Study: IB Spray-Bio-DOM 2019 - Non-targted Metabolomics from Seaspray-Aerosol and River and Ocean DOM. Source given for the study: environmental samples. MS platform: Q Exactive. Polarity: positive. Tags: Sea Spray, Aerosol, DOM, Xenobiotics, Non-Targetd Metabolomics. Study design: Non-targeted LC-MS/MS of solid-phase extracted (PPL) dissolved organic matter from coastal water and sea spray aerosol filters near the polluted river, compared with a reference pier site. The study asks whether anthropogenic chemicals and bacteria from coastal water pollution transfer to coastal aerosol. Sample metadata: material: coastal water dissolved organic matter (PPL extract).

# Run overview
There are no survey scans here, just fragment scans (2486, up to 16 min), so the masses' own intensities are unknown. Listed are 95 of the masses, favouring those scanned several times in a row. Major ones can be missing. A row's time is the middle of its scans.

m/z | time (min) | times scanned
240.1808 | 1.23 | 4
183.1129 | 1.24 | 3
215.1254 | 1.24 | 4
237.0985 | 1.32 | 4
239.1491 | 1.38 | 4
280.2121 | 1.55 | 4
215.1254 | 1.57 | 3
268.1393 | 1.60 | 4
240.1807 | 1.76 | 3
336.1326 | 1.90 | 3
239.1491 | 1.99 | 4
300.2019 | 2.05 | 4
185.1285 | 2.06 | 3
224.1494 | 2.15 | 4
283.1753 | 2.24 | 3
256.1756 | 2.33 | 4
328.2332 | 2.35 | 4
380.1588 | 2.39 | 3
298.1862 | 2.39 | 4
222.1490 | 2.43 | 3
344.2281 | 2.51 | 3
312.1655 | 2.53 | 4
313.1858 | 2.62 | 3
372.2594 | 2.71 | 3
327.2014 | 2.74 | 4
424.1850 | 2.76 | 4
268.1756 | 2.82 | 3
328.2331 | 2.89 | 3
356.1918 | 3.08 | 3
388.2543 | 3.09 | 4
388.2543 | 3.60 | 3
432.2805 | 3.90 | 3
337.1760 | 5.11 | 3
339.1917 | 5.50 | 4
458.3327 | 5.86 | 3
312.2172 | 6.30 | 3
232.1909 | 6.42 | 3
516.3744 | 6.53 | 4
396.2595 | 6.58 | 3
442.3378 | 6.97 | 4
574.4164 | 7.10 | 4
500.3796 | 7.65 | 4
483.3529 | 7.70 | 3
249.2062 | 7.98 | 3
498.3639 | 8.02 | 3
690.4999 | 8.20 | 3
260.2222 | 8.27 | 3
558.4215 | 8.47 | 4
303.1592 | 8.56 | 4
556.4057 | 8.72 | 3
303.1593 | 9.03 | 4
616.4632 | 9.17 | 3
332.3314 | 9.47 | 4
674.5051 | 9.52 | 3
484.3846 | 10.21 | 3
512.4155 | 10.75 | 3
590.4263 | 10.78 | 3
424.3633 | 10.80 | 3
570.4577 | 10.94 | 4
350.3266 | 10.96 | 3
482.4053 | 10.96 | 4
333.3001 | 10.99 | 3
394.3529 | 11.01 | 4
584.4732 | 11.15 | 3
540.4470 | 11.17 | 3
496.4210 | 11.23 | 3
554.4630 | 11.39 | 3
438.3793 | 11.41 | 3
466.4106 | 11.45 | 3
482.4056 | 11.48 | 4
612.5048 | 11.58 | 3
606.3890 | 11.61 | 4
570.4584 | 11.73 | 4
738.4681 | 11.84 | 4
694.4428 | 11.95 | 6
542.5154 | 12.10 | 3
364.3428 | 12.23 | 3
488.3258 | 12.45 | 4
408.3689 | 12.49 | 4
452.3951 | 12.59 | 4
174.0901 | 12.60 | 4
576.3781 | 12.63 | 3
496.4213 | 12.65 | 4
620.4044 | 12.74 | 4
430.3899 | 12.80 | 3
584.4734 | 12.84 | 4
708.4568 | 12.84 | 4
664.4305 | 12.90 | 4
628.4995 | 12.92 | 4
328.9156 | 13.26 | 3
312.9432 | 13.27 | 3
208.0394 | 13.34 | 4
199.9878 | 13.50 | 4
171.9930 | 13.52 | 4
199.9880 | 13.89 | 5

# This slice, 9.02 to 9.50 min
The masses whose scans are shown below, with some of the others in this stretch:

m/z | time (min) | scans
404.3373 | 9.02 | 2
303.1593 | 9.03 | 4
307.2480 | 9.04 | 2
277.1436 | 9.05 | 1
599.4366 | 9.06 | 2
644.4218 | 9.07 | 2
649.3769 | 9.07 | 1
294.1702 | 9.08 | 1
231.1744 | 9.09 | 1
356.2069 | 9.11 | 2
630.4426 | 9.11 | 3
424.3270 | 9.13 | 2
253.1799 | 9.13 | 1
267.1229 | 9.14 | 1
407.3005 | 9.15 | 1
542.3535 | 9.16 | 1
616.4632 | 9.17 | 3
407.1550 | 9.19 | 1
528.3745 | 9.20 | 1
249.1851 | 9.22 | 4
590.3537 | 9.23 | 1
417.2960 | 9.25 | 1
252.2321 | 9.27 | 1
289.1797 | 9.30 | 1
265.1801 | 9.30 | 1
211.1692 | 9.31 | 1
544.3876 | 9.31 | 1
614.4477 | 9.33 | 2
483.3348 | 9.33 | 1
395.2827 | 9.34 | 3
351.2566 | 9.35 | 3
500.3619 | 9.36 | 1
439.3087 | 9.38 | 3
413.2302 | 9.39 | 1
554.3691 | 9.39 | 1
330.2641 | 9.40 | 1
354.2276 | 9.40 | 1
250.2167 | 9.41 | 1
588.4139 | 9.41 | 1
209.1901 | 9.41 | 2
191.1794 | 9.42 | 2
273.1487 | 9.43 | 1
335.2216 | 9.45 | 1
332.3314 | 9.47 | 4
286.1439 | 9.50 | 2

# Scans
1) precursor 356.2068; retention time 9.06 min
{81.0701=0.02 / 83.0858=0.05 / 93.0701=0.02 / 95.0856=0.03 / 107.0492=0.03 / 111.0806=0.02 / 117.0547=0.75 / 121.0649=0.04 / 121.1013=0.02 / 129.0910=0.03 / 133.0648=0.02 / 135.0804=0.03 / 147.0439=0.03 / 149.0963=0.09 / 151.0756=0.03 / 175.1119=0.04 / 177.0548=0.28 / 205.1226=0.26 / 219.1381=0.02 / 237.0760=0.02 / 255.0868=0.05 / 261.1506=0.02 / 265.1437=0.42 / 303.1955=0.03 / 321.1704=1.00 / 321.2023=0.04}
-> Ion C18H30NO6+, likely [M+NH4]+ of C18H26O6; structure open.
Annotated peaks: 83.0858 C6H11+; 117.0547 C5H9O3+; 121.0649 C8H9O+; 149.0963 C10H13O+; 175.1119 C12H15O+; 177.0548 C10H9O3+; 205.1226 C13H17O2+; 255.0868 C12H15O6+; 265.1437 C15H21O4+; 321.1704 C18H25O5+

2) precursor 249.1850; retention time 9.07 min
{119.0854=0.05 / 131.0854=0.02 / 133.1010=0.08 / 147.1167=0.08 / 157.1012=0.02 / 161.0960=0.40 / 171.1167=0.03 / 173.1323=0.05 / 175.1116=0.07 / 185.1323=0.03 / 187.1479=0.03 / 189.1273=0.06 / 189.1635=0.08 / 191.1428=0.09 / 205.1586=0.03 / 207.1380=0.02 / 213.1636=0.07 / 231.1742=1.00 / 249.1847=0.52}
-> Ion C16H25O2+, likely [M+H]+ of C16H24O2; structure open.
Annotated peaks: 119.0854 C9H11+; 147.1167 C11H15+; 161.0960 C11H13O+; 173.1323 C13H17+; 175.1116 C12H15O+; 189.1273 C13H17O+; 189.1635 C14H21+; 191.1428 C13H19O+; 213.1636 C16H21+; 231.1742 C16H23O+; 249.1847 C16H25O2+ (precursor)
Structure candidates for C16H24O2 [M+H]+, most likely first: CC1=C2CC3CC(CO)C(C)C2(CC1=O)C3(C)C, p=13%; CCCC1CCC2=C(CCC3(C)C2=CCC3O)O1, p=8%; CC1(C)CCCC2(C)C1=CC(=O)C1(C)OCCC21, p=4%; other, p=75%

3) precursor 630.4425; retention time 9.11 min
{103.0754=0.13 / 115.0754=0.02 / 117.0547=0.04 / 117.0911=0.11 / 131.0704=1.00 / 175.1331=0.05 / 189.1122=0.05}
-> Ion C30H64NO12+, likely [M+NH4]+ of C30H60O12; structure open.
Annotated peaks: 103.0754 C5H11O2+; 117.0911 C6H13O2+; 131.0704 C6H11O3+; 175.1331 C9H19O3+; 189.1122 C9H17O4+
Structure candidates for C30H60O12 [M+NH4]+, most likely first: CC(O)COC(C)COC(C)COC(C)COC(C)COC(C)COC(C)COC(C)COC(C)COC(C)C(=O)O (in silico), p=9%; CC(O)COC(C)COC(C)COC(C)COC(C)COC(C)COC(C)COC(C)COC(C)COCCC(=O)O, p=6%; other, p=85%

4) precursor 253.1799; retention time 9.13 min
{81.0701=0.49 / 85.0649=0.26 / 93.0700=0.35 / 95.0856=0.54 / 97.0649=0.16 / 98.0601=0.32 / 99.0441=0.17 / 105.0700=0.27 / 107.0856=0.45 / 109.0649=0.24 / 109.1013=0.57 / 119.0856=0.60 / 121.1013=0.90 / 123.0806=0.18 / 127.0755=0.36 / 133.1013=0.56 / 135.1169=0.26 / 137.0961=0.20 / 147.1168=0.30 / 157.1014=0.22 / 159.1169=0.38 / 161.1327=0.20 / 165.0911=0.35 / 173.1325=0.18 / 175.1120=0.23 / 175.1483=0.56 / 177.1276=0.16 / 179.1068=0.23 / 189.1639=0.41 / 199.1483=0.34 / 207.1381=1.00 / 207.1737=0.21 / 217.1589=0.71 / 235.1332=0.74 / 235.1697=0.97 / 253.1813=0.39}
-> Ion C15H25O3+, likely [M+H]+ of C15H24O3; structure open.
Annotated peaks: 81.0701 C6H9+; 85.0649 C5H9O+; 93.0700 C7H9+; 95.0856 C7H11+; 97.0649 C6H9O+; 99.0441 C5H7O2+; 105.0700 C8H9+; 107.0856 C8H11+; 109.0649 C7H9O+; 109.1013 C8H13+; 119.0856 C9H11+; 121.1013 C9H13+; 123.0806 C8H11O+; 127.0755 C7H11O2+; 135.1169 C10H15+; 137.0961 C9H13O+; 147.1168 C11H15+; 157.1014 C12H13+; 159.1169 C12H15+; 161.1327 C12H17+; 165.0911 C10H13O2+; 173.1325 C13H17+; 175.1120 C12H15O+; 175.1483 C13H19+; 177.1276 C12H17O+; 179.1068 C11H15O2+; 189.1639 C14H21+; 199.1483 C15H19+; 207.1381 C13H19O2+; 207.1737 C14H23O+; 217.1589 C15H21O+; 235.1697 C15H23O2+; 253.1813 C15H25O3+ (precursor)
Structure candidates for C15H24O3 [M+H]+, most likely first: 7-methylidene-10-oxo-4-propan-2-ylundec-5-enoic acid, C=C(C=CC(CCC(=O)O)C(C)C)CCC(C)=O, p=6%; tricinonoic acid, C=C(C=CC(CCC(C)=O)C(C)C)CCC(=O)O, p=5%; other, p=89%

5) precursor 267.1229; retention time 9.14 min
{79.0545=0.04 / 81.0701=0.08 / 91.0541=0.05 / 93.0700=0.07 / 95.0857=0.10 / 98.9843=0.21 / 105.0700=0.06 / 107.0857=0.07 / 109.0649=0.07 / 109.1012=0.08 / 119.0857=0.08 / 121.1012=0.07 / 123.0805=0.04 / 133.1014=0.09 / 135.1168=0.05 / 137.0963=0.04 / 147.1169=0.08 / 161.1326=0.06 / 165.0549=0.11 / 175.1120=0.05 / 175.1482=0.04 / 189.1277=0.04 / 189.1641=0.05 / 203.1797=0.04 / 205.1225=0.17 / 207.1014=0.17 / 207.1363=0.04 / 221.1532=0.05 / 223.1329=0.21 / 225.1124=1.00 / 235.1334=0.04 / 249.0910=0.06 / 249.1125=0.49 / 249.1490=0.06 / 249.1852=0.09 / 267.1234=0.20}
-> Ion formula C14H19O5+; adduct and structure open.
Annotated peaks: 79.0545 C6H7+; 81.0701 C6H9+; 91.0541 C7H7+; 93.0700 C7H9+; 95.0857 C7H11+; 105.0700 C8H9+; 107.0857 C8H11+; 109.0649 C7H9O+; 109.1012 C8H13+; 119.0857 C9H11+; 121.1012 C9H13+; 123.0805 C8H11O+; 135.1168 C10H15+; 137.0963 C9H13O+; 147.1169 C11H15+; 161.1326 C12H17+; 165.0549 C9H9O3+; 175.1120 C12H15O+; 189.1277 C13H17O+; 205.1225 C13H17O2+; 207.1014 C12H15O3+; 223.1329 C13H19O3+; 225.1124 C12H17O4+; 249.1125 C14H17O4+; 267.1234 C14H19O5+ (precursor)

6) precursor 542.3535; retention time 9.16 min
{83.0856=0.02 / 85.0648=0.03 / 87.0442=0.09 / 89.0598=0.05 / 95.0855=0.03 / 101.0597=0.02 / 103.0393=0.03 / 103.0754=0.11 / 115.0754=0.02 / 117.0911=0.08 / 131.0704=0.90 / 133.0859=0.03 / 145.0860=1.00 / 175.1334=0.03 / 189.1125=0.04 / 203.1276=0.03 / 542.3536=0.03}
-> Ion C25H52NO11+, likely [M+NH4]+ of C25H48O11; structure open.
Annotated peaks: 87.0442 C4H7O2+; 89.0598 C4H9O2+; 103.0754 C5H11O2+; 117.0911 C6H13O2+; 131.0704 C6H11O3+; 145.0860 C7H13O3+; 542.3536 C25H52NO11+ (precursor)

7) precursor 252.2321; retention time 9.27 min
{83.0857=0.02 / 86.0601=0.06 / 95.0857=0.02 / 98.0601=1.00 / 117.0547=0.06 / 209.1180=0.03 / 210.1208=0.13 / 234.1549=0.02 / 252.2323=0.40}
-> Ion C16H30NO+, likely [M+H]+ of C16H29NO; structure open.
Annotated peaks: 86.0601 C4H8NO+; 98.0601 C5H8NO+; 252.2323 C16H30NO+ (precursor)

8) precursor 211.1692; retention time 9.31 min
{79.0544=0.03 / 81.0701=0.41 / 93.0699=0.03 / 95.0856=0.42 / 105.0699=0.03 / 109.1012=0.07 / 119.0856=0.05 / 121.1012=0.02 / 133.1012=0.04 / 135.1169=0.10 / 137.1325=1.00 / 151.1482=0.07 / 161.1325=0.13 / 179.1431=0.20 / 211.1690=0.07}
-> Ion formula C13H23O2+; adduct and structure open.
Annotated peaks: 81.0701 C6H9+; 95.0856 C7H11+; 109.1012 C8H13+; 135.1169 C10H15+; 137.1325 C10H17+; 151.1482 C11H19+; 161.1325 C12H17+; 179.1431 C12H19O+; 211.1690 C13H23O2+ (precursor)

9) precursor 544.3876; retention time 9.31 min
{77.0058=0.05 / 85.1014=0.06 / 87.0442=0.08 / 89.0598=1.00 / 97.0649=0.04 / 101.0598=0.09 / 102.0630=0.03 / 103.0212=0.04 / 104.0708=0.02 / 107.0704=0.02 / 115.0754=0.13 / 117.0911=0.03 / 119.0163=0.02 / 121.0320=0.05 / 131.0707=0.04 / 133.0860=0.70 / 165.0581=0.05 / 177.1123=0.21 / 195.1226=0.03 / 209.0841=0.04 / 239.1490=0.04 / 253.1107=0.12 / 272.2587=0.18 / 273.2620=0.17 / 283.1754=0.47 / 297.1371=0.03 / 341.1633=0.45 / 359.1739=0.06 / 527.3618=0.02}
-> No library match. Formula: undetermined. Fragments with one fitting formula: 115.0754 C6H11O2+, 101.0598 C5H9O2+, 89.0598 C4H9O2+, 87.0442 C4H7O2+, 85.1014 C6H13+. Commonly read as 89.0598 (polyethylene glycol unit), though other structures fit.

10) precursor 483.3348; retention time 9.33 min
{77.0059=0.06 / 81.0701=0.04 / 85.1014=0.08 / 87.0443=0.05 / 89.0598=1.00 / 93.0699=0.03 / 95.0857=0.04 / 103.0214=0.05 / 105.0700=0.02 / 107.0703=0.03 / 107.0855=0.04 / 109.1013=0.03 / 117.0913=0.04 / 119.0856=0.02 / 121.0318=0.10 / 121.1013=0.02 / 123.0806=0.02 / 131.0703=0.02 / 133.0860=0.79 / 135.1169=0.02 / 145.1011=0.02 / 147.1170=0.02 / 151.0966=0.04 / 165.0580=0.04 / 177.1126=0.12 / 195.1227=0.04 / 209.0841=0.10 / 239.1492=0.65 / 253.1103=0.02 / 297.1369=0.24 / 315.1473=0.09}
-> Tentative composition C24H51O7S+.
Annotated peaks: 77.0059 C2H5OS+; 85.1014 C6H13+; 87.0443 C4H7O2+; 103.0214 C4H7OS+; 121.0318 C4H9O2S+; 151.0966 C6H15O4+; 195.1227 C8H19O5+; 209.0841 C8H17O4S+; 239.1492 C10H23O6+; 297.1369 C12H25O6S+; 315.1473 C12H27O7S+

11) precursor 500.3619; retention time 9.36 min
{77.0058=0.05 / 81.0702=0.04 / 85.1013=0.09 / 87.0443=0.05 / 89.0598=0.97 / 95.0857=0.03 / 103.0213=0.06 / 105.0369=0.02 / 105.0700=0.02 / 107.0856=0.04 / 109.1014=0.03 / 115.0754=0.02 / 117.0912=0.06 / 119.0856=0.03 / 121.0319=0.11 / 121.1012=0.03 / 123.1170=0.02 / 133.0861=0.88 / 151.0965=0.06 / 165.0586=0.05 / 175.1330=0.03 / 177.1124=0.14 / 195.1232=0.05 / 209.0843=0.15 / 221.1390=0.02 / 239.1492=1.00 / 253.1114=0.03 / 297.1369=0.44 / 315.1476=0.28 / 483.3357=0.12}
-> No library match. Formula: undetermined. Neutral losses: NH3 to 483.3357. Fragments with one fitting formula: 151.0965 C6H15O4+, 117.0912 C6H13O2+, 89.0598 C4H9O2+, 87.0443 C4H7O2+, 85.1013 C6H13+. Commonly read as 89.0598 (polyethylene glycol unit), though other structures fit.

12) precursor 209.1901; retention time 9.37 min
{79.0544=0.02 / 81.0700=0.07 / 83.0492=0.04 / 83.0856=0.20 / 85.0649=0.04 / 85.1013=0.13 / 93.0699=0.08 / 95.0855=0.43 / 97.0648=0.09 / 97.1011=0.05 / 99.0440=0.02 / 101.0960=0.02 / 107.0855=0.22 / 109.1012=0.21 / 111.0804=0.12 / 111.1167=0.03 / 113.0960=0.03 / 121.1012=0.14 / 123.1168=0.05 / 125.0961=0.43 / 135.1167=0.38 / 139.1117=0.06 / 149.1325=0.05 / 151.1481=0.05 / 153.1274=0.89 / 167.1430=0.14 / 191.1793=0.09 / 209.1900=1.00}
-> Ion formula C14H25O+; adduct and structure open.
Annotated peaks: 81.0700 C6H9+; 83.0492 C5H7O+; 83.0856 C6H11+; 85.0649 C5H9O+; 85.1013 C6H13+; 93.0699 C7H9+; 95.0855 C7H11+; 97.0648 C6H9O+; 97.1011 C7H13+; 107.0855 C8H11+; 109.1012 C8H13+; 111.0804 C7H11O+; 121.1012 C9H13+; 123.1168 C9H15+; 125.0961 C8H13O+; 135.1167 C10H15+; 139.1117 C9H15O+; 149.1325 C11H17+; 151.1481 C11H19+; 153.1274 C10H17O+; 167.1430 C11H19O+; 191.1793 C14H23+; 209.1900 C14H25O+ (precursor)

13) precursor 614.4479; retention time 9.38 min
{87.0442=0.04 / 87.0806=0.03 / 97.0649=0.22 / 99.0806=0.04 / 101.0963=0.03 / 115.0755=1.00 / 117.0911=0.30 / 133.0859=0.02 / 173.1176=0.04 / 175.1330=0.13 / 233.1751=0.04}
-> Ion C30H64NO11+, likely [M+NH4]+ of C30H60O11; structure open.
Annotated peaks: 87.0442 C4H7O2+; 97.0649 C6H9O+; 115.0755 C6H11O2+; 117.0911 C6H13O2+; 175.1330 C9H19O3+
Structure candidates for C30H60O11 [M+NH4]+, most likely first: CC(O)COC(C)COC(C)COC(C)COC(C)COC(C)COC(C)COC(C)COC(C)COCC1CO1 (in silico), p=14%; CC(CO)OCC(C)OCC(C)OCC(C)OCC(C)OCC(C)OCC(C)OCC(C)OCC(C)OCC1CO1 (in silico), p=3%; other, p=83%

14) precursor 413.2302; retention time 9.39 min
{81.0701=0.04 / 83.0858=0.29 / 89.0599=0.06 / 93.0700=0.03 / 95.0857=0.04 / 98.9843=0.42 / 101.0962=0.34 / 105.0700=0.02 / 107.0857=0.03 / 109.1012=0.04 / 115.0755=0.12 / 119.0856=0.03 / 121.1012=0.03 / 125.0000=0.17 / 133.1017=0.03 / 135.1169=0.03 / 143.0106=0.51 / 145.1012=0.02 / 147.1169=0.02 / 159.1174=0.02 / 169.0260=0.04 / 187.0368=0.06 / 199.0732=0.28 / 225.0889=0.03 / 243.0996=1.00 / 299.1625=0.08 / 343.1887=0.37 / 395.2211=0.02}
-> Ion C18H38O8P+, likely [M+H]+ of C18H37O8P; structure open. Likely class: Organic phosphoric acids and derivatives.
Annotated peaks: 81.0701 C6H9+; 83.0858 C6H11+; 89.0599 C4H9O2+; 95.0857 C7H11+; 98.9843 H4O4P+; 101.0962 C6H13O+; 115.0755 C6H11O2+; 125.0000 C2H6O4P+; 143.0106 C2H8O5P+; 187.0368 C4H12O6P+; 199.0732 C6H16O5P+; 243.0996 C8H20O6P+; 299.1625 C12H28O6P+; 343.1887 C14H32O7P+

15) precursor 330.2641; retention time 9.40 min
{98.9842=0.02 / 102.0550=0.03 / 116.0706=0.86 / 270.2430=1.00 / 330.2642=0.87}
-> Ion formula C18H36NO4+; adduct and structure open.
Annotated peaks: 116.0706 C5H10NO2+; 270.2430 C16H32NO2+; 330.2642 C18H36NO4+ (precursor)

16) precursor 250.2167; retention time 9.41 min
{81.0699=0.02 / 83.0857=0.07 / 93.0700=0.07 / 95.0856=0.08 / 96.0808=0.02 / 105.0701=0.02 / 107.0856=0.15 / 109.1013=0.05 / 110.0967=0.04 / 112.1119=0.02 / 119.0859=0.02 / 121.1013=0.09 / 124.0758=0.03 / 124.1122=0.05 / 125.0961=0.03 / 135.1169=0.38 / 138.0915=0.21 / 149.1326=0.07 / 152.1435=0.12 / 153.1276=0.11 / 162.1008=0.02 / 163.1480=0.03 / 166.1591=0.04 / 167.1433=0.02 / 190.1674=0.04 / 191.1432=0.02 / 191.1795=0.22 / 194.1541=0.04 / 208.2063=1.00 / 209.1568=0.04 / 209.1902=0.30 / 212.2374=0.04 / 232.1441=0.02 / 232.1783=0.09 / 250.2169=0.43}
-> Ion formula C16H28NO+; adduct and structure open.
Annotated peaks: 83.0857 C6H11+; 93.0700 C7H9+; 95.0856 C7H11+; 107.0856 C8H11+; 109.1013 C8H13+; 121.1013 C9H13+; 124.1122 C8H14N+; 135.1169 C10H15+; 138.0915 C8H12NO+; 149.1326 C11H17+; 152.1435 C10H18N+; 153.1276 C10H17O+; 166.1591 C11H20N+; 191.1795 C14H23+; 208.2063 C14H26N+; 209.1902 C14H25O+; 250.2169 C16H28NO+ (precursor)

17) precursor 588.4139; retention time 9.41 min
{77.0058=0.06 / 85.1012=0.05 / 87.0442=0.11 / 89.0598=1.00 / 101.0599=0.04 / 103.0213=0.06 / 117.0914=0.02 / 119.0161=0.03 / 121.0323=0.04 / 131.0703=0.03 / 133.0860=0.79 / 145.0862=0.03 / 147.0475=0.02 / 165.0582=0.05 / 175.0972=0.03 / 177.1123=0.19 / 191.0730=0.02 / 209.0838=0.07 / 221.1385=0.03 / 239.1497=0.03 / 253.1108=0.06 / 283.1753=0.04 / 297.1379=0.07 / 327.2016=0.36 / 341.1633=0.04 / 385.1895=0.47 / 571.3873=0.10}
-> Tentative composition C28H62NO9S+.
Annotated peaks: 77.0058 C2H5OS+; 85.1012 C6H13+; 87.0442 C4H7O2+; 89.0598 C4H9O2+; 101.0599 C5H9O2+; 103.0213 C4H7OS+; 121.0323 C4H9O2S+; 165.0582 C6H13O3S+; 177.1123 C8H17O4+; 209.0838 C8H17O4S+; 253.1108 C10H21O5S+; 327.2016 C14H31O8+; 571.3873 C28H59O9S+

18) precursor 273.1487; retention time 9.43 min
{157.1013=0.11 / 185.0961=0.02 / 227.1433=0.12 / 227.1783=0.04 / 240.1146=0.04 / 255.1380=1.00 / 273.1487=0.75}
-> Ion C17H21O3+, likely [M+H]+ of C17H20O3; structure open.
Annotated peaks: 157.1013 C12H13+; 227.1433 C16H19O+; 255.1380 C17H19O2+; 273.1487 C17H21O3+ (precursor)

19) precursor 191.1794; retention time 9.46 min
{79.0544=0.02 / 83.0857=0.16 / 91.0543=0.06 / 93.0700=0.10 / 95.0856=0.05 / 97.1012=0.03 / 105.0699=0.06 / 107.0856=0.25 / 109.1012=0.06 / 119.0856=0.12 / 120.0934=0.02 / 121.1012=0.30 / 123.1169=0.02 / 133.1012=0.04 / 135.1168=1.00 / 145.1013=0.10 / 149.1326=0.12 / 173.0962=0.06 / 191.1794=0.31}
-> Ion formula C14H23+; adduct and structure open.
Annotated peaks: 83.0857 C6H11+; 91.0543 C7H7+; 93.0700 C7H9+; 95.0856 C7H11+; 105.0699 C8H9+; 107.0856 C8H11+; 109.1012 C8H13+; 119.0856 C9H11+; 121.1012 C9H13+; 135.1168 C10H15+; 149.1326 C11H17+; 191.1794 C14H23+ (precursor)

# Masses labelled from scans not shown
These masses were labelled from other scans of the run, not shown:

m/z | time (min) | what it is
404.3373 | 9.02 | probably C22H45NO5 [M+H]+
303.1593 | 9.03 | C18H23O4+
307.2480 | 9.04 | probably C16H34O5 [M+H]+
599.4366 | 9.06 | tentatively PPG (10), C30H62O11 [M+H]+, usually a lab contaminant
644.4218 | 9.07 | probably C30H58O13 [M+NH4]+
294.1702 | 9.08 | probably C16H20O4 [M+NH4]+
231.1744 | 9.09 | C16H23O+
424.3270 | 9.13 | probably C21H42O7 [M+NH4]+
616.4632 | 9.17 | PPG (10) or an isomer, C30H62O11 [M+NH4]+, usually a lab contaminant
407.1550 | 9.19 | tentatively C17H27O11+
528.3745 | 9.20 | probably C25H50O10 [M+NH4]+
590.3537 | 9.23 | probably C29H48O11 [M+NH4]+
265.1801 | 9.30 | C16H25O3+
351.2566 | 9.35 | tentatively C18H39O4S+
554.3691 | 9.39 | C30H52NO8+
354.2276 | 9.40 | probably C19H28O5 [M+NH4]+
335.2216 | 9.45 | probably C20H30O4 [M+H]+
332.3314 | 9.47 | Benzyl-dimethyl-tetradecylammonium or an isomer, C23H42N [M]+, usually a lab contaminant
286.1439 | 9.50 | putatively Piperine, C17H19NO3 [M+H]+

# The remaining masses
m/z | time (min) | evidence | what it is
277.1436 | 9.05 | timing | probably [M+H]+ of the molecule that gives 294.1702 (C16H20O4)
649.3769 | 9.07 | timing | probably [M+Na]+ of the molecule that gives 644.4218 (C30H58O13)
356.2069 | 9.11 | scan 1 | probably C18H26O6 [M+NH4]+
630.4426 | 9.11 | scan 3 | probably C30H60O12 [M+NH4]+
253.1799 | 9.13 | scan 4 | probably C15H24O3 [M+H]+
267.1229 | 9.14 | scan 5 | C14H19O5+
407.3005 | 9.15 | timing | probably [M+H]+ of the molecule that gives 424.3270 (C21H42O7)
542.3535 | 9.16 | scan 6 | probably C25H48O11 [M+NH4]+
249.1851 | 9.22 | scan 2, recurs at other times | probably C16H24O2 [M+H]+ (perhaps background, or a peak's tail)
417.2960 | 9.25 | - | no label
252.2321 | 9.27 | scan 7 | probably C16H29NO [M+H]+
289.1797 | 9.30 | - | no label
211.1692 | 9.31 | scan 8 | C13H23O2+
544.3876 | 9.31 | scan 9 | no label
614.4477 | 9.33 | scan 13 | probably C30H60O11 [M+NH4]+
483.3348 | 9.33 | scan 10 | tentatively C24H51O7S+
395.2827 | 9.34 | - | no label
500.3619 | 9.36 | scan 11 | no label
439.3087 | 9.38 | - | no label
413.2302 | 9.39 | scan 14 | probably C18H37O8P [M+H]+
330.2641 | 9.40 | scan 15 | C18H36NO4+
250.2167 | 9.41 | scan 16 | C16H28NO+
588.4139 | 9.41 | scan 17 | tentatively C28H62NO9S+
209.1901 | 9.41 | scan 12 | C14H25O+
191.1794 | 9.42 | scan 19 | C14H23+
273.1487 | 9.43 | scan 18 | probably C17H20O3 [M+H]+

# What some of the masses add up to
- At 9.07 min, 2 masses probably come from one molecule, C30H58O13: 644.4218 [M+NH4]+ and 649.3769 [M+Na]+.
- At 9.08 min, 2 masses probably come from one molecule, C16H20O4: 294.1702 [M+NH4]+ and 277.1436 [M+H]+.
- At 9.13 min, 2 masses probably come from one molecule, C21H42O7: 424.3270 [M+NH4]+ and 407.3005 [M+H]+.